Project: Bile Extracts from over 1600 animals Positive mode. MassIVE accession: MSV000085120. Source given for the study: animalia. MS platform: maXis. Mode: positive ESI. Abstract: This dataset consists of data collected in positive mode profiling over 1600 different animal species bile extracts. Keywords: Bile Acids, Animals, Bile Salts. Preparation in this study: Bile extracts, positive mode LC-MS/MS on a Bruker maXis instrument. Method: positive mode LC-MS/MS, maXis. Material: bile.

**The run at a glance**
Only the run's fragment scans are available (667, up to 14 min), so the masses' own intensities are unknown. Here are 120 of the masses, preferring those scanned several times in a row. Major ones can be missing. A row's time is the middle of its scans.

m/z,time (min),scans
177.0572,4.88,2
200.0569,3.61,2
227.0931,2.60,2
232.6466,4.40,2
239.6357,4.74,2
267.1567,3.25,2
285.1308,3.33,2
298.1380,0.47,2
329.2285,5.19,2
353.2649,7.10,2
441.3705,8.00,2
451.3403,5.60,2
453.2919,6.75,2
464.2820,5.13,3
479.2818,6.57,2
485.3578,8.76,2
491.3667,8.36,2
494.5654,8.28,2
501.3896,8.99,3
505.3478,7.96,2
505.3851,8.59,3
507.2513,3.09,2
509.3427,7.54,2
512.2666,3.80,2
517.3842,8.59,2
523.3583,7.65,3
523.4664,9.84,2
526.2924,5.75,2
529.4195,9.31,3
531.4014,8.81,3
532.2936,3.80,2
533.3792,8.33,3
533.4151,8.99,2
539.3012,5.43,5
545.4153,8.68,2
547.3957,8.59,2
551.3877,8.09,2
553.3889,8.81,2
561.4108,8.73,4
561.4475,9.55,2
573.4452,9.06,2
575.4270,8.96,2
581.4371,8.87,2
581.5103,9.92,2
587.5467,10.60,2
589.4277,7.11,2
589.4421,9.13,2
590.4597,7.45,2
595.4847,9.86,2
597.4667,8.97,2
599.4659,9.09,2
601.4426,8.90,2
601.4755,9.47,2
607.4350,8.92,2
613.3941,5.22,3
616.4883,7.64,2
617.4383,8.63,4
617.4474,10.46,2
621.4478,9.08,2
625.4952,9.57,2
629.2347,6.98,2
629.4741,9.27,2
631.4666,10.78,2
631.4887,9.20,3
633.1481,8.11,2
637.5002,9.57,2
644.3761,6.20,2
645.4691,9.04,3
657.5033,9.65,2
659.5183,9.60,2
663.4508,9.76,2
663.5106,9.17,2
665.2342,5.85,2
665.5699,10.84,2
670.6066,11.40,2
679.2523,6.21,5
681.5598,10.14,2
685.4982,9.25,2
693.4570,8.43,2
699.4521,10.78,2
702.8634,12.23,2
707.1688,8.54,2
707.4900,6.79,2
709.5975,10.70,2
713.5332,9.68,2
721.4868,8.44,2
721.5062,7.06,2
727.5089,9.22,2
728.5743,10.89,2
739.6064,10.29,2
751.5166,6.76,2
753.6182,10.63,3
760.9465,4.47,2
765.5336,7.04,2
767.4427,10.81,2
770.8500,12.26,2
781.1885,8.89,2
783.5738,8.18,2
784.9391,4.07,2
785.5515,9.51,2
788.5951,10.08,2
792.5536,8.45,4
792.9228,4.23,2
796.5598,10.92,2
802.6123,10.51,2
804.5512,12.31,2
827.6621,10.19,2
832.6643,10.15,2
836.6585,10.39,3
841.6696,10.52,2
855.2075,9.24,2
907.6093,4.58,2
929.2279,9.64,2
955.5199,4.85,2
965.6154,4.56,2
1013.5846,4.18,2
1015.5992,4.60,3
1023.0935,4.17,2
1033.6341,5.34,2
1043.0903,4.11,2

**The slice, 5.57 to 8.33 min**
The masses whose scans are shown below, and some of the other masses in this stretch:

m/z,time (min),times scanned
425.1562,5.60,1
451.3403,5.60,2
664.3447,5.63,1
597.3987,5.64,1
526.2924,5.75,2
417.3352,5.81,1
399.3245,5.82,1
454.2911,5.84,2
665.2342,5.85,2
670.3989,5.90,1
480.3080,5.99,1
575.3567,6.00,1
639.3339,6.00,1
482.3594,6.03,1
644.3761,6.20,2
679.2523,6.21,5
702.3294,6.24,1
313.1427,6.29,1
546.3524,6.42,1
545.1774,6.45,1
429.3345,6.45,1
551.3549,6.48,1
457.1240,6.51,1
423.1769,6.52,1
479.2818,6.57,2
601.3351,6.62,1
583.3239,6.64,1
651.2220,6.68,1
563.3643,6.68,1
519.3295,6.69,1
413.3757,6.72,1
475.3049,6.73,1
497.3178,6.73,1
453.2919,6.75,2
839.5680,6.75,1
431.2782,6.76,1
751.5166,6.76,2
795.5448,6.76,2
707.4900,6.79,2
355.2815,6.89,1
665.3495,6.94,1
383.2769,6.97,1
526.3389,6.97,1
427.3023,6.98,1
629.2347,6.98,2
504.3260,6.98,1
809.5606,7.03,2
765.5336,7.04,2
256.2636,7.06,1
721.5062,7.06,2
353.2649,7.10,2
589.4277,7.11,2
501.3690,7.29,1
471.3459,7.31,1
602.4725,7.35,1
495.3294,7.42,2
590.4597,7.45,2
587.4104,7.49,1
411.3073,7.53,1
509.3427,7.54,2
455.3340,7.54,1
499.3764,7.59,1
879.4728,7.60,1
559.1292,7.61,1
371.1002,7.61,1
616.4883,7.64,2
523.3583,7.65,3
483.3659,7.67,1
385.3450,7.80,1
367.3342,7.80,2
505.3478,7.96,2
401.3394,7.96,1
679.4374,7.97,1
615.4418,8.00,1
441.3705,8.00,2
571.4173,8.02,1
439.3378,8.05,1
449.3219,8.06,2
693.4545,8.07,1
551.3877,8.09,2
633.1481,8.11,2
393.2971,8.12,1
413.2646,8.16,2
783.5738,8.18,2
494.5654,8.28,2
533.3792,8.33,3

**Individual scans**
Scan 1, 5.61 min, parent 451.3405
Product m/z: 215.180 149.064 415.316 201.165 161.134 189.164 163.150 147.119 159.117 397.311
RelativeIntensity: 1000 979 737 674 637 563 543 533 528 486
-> Composition C27H47O5+; not identified further. This scan alone may not settle the call. Much of the strong signal is not assigned to this ion.

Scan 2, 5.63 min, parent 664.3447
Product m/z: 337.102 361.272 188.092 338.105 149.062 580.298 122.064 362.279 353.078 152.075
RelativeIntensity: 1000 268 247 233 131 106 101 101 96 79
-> Tentative composition C31H55NO12P+. This scan alone may not settle the call.

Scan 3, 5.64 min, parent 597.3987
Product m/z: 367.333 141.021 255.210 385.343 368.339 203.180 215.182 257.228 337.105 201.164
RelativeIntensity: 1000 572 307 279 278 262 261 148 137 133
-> C33H57O9+; most likely C33H56O9 as [M+H]+. No structure assigned. This scan alone may not settle the call. Confidence 0.73.
Fragment ions: 201.164 C15H21+; 203.180 C15H23+; 255.210 C19H27+; 367.333 C27H43+; 385.343 C27H45O+

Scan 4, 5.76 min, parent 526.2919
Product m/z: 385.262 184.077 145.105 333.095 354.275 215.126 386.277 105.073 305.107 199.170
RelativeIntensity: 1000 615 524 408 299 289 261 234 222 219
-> Tentative composition C27H45NO7P+.

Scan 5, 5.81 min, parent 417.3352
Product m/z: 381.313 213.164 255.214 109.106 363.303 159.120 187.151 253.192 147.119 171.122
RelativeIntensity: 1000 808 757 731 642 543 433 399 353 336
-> Composition C27H45O3+; not identified further. This scan alone may not settle the call. Much of the strong signal is not assigned to this ion.

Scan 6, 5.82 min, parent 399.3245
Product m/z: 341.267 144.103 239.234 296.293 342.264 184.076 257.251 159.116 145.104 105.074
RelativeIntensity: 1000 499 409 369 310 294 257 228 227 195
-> Tentative composition C27H43O2+. Much of the strong signal is not assigned to this ion.

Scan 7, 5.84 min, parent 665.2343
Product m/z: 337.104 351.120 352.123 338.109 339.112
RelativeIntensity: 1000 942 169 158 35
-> Candidate ion formulas, none certain: C37H38NaO10+, score 0.10.

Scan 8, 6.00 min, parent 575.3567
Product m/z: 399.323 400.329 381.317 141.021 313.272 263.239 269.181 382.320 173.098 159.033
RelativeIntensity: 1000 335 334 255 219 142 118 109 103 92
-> Tentative composition C33H51O8+. Confidence 0.80.
Fragment ions: 313.272 C19H37O3+; 381.317 C27H41O+ (C6H10O7 lost); 399.323 C27H43O2+ (C6H8O6 lost)

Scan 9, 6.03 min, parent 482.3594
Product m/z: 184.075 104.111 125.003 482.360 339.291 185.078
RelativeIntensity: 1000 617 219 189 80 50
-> Composition C24H53NO6P+; not identified further. This scan alone may not settle the call.

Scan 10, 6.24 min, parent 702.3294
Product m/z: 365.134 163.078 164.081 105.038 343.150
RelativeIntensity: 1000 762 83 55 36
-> Tentatively Di(propylene glycol) dibenzoate, CC(COCC(C)OC(=O)c1ccccc1)OC(=O)c1ccccc1 or a related isomer (C20H22O5, [2M+NH4]+). This ion alone may not settle the call. Confidence 0.66.
Fragment ions: 365.134 C29H17+

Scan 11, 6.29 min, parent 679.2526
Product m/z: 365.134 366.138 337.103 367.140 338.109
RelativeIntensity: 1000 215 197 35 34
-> Candidate ion formulas, none certain: C40H39O10+, score 0.17.

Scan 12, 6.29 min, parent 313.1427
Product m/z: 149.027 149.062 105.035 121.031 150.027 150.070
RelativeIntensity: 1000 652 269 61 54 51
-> C19H21O4+; most likely C19H20O4 as [M+H]+. No structure assigned. Much of the strong signal is not assigned to this ion.

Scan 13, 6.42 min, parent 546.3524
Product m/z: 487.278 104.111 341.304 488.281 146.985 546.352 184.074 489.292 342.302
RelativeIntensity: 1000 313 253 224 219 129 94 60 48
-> Tentatively the lipid LPC 18:0 (C26H54NO7P, [M+Na]+). Confidence 0.53.
Fragment ions: 146.985 C4H4O4P+; 341.304 C21H41O3+; 342.302 C20H40NO3+; 487.278 C23H45NaO7P+ (C3H9N lost); 489.292 C23H47NaO7P+ (C3H7N lost); 546.352 C26H54NNaO7P+ precursor

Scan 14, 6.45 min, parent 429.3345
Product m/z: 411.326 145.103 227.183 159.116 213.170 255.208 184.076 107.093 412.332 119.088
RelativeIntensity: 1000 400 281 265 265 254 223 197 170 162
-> Composition C28H45O3+; not identified further. This scan alone may not settle the call. Much of the strong signal is not assigned to this ion.

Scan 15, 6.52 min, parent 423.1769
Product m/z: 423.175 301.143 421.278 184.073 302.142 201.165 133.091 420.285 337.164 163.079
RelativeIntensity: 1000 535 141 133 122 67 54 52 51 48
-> Tentative composition C23H28NaO6+. This scan alone may not settle the call. Confidence 0.78.
Fragment ions: 201.165 C15H21+; 423.175 C23H28NaO6+ precursor

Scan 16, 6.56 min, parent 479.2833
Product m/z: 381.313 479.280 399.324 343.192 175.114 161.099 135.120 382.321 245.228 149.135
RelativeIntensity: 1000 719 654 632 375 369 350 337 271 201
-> Tentative composition C27H43O5S+. Confidence 0.69. Class: Steroids and steroid derivatives.
Fragment ions: 161.099 C8H17OS+; 175.114 C9H19OS+; 245.228 C15H33S+; 381.313 C27H41O+ (H2O4S lost); 382.321 C27H42O+•; 399.324 C27H43O2+ (SO3 lost); 479.280 C27H43O5S+ precursor
Chance of each structure for C27H42O5S [M+H]+: 11% CC(CCCC(C)C1CCC2C3C=CC4=CC(=O)CCC4(C)C3CCC12C)COS(=O)(=O)O (in silico); 89% other

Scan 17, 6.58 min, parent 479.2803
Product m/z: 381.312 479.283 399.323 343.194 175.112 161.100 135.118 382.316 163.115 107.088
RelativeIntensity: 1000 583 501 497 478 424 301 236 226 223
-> Tentative composition C27H43O5S+. Confidence 0.69.
Fragment ions: 161.100 C8H17OS+; 163.115 C8H19OS+; 175.112 C12H15O+; 343.194 C18H31O4S+ (C9H12O lost); 381.312 C27H41O+ (H2O4S lost); 399.323 C27H43O2+ (SO3 lost); 479.283 C27H43O5S+ precursor
Chance of each structure for C27H42O5S [M+H]+: 11% CC(CCCC(C)C1CCC2C3C=CC4=CC(=O)CCC4(C)C3CCC12C)COS(=O)(=O)O (in silico); 89% other

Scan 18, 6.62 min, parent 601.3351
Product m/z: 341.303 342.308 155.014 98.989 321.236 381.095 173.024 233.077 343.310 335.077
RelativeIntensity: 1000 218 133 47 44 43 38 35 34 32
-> Probably LPI 18:0, C27H53O12P, as [M+H]+. This scan alone may not settle the call. Confidence 0.71.
Fragment ions: 341.303 C21H41O3+

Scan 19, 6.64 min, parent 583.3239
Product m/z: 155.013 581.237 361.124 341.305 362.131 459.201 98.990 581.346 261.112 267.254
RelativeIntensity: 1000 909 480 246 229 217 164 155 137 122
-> Probably LPI 18:0, C27H53O12P, as [M+H-H2O]+. This scan alone may not settle the call. Confidence 0.72.
Fragment ions: 261.112 C15H17O4+; 341.305 C21H41O3+; 361.124 C12H26O10P+; 459.201 C18H36O11P+ (C9H16 lost)

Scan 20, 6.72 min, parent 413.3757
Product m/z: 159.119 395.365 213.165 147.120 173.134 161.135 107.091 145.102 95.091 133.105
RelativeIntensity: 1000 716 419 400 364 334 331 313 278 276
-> Losses from the precursor: H2O to 395.365. By mass alone: 145.102 C11H13+.

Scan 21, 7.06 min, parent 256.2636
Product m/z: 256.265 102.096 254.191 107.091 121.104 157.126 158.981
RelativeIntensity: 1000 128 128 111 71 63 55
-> Composition C16H34NO+; not identified further. This scan alone may not settle the call.

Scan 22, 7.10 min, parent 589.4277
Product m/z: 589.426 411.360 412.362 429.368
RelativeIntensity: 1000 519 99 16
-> C30H62NaO9+; most likely C30H62O9 as [M+Na]+. No structure assigned. This ion alone may not settle the call. Confidence 0.79.

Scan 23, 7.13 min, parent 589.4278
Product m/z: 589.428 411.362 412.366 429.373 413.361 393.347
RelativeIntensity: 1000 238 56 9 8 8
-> Tentative composition C30H62NaO9+. This ion alone may not settle the call. Confidence 0.62.

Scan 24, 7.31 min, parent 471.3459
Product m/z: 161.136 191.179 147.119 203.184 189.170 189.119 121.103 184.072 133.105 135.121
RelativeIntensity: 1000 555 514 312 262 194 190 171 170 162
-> Composition C30H47O4+; not identified further. Much of the strong signal is not assigned to this ion.

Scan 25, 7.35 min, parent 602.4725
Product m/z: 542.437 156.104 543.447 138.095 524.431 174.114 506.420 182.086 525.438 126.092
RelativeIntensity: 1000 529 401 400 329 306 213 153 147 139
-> By mass alone: 126.092 C7H12NO+.

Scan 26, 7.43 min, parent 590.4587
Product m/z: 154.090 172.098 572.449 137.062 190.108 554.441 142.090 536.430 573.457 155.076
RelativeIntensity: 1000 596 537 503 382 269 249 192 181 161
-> Losses from the precursor: H2O to 572.449, 3 H2O to 536.430.

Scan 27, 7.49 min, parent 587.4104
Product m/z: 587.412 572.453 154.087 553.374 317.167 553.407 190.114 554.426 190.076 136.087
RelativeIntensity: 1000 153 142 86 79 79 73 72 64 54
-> By mass alone: 154.087 C8H12NO2+.

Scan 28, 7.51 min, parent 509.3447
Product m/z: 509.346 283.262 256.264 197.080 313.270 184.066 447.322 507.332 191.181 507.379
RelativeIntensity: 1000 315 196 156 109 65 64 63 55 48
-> Composition C27H50NaO7+; not identified further. This scan alone may not settle the call.

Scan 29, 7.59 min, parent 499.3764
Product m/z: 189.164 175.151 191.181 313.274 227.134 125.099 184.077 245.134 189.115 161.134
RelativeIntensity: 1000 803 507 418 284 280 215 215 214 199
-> Tentative composition C32H51O4+. Much of the strong signal is not assigned to this ion.

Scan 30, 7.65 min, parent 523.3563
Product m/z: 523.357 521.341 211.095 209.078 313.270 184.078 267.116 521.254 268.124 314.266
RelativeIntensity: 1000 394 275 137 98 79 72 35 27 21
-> Tentative composition C28H52NaO7+.

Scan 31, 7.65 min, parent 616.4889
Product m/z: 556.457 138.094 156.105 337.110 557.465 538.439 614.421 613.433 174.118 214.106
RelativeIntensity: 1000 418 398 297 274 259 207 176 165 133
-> Losses from the precursor: C6H6 to 538.439.

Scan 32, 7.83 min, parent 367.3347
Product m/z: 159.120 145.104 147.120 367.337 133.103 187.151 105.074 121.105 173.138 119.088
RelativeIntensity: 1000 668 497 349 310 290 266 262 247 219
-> Tentative composition C27H43+. Much of the strong signal is not assigned to this ion.

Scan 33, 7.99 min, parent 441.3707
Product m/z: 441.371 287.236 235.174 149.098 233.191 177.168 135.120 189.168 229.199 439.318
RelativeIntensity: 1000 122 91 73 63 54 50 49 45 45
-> Composition C30H49O2+; not identified further.

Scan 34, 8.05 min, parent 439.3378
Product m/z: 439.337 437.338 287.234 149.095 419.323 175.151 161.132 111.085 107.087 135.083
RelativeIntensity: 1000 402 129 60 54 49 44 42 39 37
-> By mass alone: 161.132 C12H17+.

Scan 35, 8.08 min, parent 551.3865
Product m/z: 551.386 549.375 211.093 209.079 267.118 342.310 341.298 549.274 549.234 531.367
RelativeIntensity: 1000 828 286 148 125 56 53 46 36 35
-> Tentative composition C30H56NaO7+.

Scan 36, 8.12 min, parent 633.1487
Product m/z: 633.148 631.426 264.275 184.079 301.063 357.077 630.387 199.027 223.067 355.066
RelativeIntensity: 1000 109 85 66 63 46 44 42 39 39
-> Likely siloxane background ion. This scan alone may not settle the call. Confidence 0.93.

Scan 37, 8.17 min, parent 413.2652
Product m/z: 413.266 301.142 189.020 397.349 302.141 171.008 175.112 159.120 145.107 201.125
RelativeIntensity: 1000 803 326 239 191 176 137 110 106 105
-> Tentatively Diisooctyl phthalate, CC(C)CCCCCOC(=O)c1ccccc1C(=O)OCCCCCC(C)C or a related isomer (C24H38O4, [M+Na]+).

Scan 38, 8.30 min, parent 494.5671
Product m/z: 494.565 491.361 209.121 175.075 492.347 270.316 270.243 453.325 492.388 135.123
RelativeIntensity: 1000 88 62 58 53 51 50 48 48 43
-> Tentative composition C34H72N+. This scan alone may not settle the call.

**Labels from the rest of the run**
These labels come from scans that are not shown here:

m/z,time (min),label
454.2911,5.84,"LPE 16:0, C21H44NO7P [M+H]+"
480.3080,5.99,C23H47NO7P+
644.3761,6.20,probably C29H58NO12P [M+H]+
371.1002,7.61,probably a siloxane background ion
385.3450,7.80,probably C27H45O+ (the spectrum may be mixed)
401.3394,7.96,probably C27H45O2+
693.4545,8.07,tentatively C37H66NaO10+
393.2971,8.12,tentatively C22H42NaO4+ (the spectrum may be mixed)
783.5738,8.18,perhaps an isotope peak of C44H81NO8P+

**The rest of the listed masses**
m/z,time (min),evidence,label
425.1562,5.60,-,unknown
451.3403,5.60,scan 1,probably C27H47O5+ (the spectrum may be mixed)
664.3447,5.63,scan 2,tentatively C31H55NO12P+
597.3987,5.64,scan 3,probably C33H56O9 [M+H]+
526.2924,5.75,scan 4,tentatively C27H45NO7P+
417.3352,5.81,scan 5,probably C27H45O3+ (the spectrum may be mixed)
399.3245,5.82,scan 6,tentatively C27H43O2+ (the spectrum may be mixed)
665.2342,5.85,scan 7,unknown
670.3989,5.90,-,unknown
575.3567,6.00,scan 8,tentatively C33H51O8+
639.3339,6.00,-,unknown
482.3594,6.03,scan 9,probably C24H53NO6P+
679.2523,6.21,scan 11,unknown
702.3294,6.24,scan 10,"tentatively Di(propylene glycol) dibenzoate or an isomer, C20H22O5 [2M+NH4]+, usually a lab contaminant"
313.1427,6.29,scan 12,probably C19H20O4 [M+H]+ (the spectrum may be mixed)
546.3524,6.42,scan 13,"tentatively LPC 18:0, C26H54NO7P [M+Na]+"
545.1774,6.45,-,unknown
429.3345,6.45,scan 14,probably C28H45O3+ (the spectrum may be mixed)
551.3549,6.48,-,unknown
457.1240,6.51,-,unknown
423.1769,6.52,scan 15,tentatively C23H28NaO6+
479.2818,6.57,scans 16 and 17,tentatively C27H43O5S+
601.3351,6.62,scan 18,"likely LPI 18:0, C27H53O12P [M+H]+"
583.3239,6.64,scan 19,"likely LPI 18:0, C27H53O12P [M+H-H2O]+"
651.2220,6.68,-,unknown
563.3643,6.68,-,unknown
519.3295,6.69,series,"probably a PEG-type polymer or detergent, one of a series 44.026 Da apart in neutral mass"
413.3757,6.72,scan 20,unknown
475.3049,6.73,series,"probably a PEG-type polymer or detergent, one of a series 44.026 Da apart in neutral mass"
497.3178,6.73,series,"probably a PEG-type polymer or detergent, one of a series 44.026 Da apart in neutral mass"
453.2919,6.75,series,"probably a PEG-type polymer or detergent, one of a series 44.026 Da apart in neutral mass"
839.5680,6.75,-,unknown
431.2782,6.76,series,"probably a PEG-type polymer or detergent, one of a series 44.026 Da apart in neutral mass"
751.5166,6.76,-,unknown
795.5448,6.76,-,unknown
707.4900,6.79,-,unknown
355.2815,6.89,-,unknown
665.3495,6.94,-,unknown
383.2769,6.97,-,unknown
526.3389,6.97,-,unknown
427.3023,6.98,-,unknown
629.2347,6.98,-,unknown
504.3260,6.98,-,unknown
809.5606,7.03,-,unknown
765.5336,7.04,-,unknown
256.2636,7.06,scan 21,probably C16H34NO+
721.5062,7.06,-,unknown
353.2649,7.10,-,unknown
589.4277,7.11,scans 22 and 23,probably C30H62O9 [M+Na]+
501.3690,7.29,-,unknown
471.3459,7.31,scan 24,probably C30H47O4+ (the spectrum may be mixed)
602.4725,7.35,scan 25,unknown
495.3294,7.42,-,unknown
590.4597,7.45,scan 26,unknown
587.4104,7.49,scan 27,unknown
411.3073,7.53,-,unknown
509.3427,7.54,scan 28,probably C27H50NaO7+
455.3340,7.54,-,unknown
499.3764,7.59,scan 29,tentatively C32H51O4+ (the spectrum may be mixed)
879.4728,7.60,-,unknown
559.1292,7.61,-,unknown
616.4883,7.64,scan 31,unknown
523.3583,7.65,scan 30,tentatively C28H52NaO7+
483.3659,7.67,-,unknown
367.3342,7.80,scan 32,tentatively C27H43+ (the spectrum may be mixed)
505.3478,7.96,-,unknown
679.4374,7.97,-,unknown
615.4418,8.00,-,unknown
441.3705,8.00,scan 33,probably C30H49O2+
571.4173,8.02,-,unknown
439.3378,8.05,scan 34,unknown
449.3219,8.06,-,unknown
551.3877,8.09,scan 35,tentatively C30H56NaO7+
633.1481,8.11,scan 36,probably a siloxane background ion
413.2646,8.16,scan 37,"tentatively Diisooctyl phthalate or an isomer, C24H38O4 [M+Na]+, usually a lab contaminant"
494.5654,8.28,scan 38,tentatively C34H72N+
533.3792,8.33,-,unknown